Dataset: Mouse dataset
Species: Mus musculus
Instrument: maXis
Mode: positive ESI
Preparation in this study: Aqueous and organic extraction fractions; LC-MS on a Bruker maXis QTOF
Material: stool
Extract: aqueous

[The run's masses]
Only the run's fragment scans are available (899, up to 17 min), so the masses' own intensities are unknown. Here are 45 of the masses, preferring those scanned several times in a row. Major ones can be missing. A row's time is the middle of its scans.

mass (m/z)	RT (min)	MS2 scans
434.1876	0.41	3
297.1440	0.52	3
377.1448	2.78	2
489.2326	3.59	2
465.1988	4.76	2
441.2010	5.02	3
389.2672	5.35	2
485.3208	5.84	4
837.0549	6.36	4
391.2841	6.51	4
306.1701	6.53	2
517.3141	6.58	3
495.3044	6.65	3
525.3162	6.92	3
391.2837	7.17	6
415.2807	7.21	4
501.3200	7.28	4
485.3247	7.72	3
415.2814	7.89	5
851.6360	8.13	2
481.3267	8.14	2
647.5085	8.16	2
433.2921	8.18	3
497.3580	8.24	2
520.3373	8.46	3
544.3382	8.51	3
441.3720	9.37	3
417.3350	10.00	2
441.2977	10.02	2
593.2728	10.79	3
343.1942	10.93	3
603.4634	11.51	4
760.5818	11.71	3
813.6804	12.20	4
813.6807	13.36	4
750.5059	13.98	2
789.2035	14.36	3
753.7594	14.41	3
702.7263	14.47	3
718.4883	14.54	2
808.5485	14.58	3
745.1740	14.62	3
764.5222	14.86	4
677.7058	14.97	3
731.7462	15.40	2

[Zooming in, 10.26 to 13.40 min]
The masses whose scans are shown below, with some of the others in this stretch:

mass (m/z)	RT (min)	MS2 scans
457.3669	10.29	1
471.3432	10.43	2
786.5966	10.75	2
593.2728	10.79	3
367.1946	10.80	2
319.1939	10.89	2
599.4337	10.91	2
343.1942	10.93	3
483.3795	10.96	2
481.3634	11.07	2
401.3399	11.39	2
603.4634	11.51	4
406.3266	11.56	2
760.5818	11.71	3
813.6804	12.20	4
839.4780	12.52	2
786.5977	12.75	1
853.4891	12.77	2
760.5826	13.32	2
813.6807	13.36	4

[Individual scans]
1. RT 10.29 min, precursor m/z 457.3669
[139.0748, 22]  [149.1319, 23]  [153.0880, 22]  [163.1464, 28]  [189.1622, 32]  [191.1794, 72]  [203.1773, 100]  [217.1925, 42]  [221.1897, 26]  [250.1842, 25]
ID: Ion formula C30H49O3+; adduct and structure open. (p = 1.00). Class: Prenol lipids.
Peak formulas, by exact mass:
139.0748 = C8H11O2+
149.1319 = C11H17+
163.1464 = C12H19+
189.1622 = C14H21+
191.1794 = C14H23+
203.1773 = C15H23+
217.1925 = C16H25+
221.1897 = C15H25O+

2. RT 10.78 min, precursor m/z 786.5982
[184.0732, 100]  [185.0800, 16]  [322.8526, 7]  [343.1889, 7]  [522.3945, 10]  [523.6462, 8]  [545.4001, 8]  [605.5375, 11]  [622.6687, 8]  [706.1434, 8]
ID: [M+H]+ of PC 36:2, C44H84NO8P (rule-based lipid annotation). Sum composition; the individual chains are not resolved.
Peak formulas, by exact mass:
184.0732 = C5H15NO4P+
185.0800 = C9H13O4+

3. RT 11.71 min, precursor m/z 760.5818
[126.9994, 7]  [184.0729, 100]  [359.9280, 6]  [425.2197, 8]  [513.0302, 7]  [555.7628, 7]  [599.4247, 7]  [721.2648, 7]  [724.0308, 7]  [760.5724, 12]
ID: Lipid: PC 34:1 (C42H82NO8P, [M+H]+).
Peak formulas, by exact mass:
184.0729 = C5H15NO4P+
760.5724 = precursor

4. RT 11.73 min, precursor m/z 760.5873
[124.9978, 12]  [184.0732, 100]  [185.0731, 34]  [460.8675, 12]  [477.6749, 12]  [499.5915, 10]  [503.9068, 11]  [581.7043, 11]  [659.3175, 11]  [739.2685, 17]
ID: Lipid: PC 34:1 (C42H82NO8P, [M+H]+). Only the total of carbons and double bonds is known.
Peak formulas, by exact mass:
184.0732 = C5H15NO4P+

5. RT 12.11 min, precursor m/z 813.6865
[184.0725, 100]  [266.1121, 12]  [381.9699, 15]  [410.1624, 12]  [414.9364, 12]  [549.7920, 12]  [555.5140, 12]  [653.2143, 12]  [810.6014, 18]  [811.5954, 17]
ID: SM 42:2;O2, C47H93N2O6P, [M+H]+; sphingomyelin by its class-specific fragments. Sum composition; the individual chains are not resolved.
Peak formulas, by exact mass:
184.0725 = C5H15NO4P+
266.1121 = C10H21NO5P+

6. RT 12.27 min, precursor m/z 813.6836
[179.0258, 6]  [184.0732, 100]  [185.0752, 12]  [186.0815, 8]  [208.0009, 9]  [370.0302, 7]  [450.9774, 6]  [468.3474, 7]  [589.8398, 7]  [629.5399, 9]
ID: Fragments are those of a sphingomyelin. Mass fits SM 42:2;O2, C47H93N2O6P, as [M+H]+.
Peak formulas, by exact mass:
184.0732 = C5H15NO4P+

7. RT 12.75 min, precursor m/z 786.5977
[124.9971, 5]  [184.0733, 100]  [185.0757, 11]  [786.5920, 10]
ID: phosphatidylcholine; PC 36:2; C44H84NO8P; [M+H]+.

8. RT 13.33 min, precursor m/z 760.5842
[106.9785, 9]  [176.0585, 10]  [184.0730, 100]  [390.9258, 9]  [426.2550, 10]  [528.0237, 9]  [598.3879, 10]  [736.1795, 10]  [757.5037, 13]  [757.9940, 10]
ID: Level 3: PC 34:1 | C42H82NO8P | [M+H]+. Sum composition; the individual chains are not resolved.
Peak formulas, by exact mass:
184.0730 = C5H15NO4P+

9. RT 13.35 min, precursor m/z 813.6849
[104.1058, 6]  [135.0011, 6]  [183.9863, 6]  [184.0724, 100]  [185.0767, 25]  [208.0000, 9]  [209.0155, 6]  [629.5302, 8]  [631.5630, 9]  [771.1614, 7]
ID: SM 42:2;O2, C47H93N2O6P, [M+H]+; sphingomyelin by its class-specific fragments.
Peak formulas, by exact mass:
104.1058 = C5H14NO+
184.0724 = C5H15NO4P+
208.0000 = C5H7NO6P+
629.5302 = C36H74N2O4P+

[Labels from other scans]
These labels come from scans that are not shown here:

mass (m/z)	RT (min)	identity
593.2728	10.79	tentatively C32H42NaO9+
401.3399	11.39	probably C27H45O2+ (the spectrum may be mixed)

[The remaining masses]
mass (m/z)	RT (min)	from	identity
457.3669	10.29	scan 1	C30H49O3+
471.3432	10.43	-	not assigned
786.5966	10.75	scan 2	PC 36:2, C44H84NO8P [M+H]+
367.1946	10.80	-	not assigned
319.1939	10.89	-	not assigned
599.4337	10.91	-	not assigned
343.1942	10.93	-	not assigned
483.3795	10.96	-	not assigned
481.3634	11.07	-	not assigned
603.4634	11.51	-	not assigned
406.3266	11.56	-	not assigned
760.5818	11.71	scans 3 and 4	PC 34:1, C42H82NO8P [M+H]+
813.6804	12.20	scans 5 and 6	SM 42:2;O2, C47H93N2O6P [M+H]+
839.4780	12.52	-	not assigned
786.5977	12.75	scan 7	PC 36:2, C44H84NO8P [M+H]+
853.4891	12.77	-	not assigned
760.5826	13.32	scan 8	PC 34:1, C42H82NO8P [M+H]+
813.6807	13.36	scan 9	SM 42:2;O2, C47H93N2O6P [M+H]+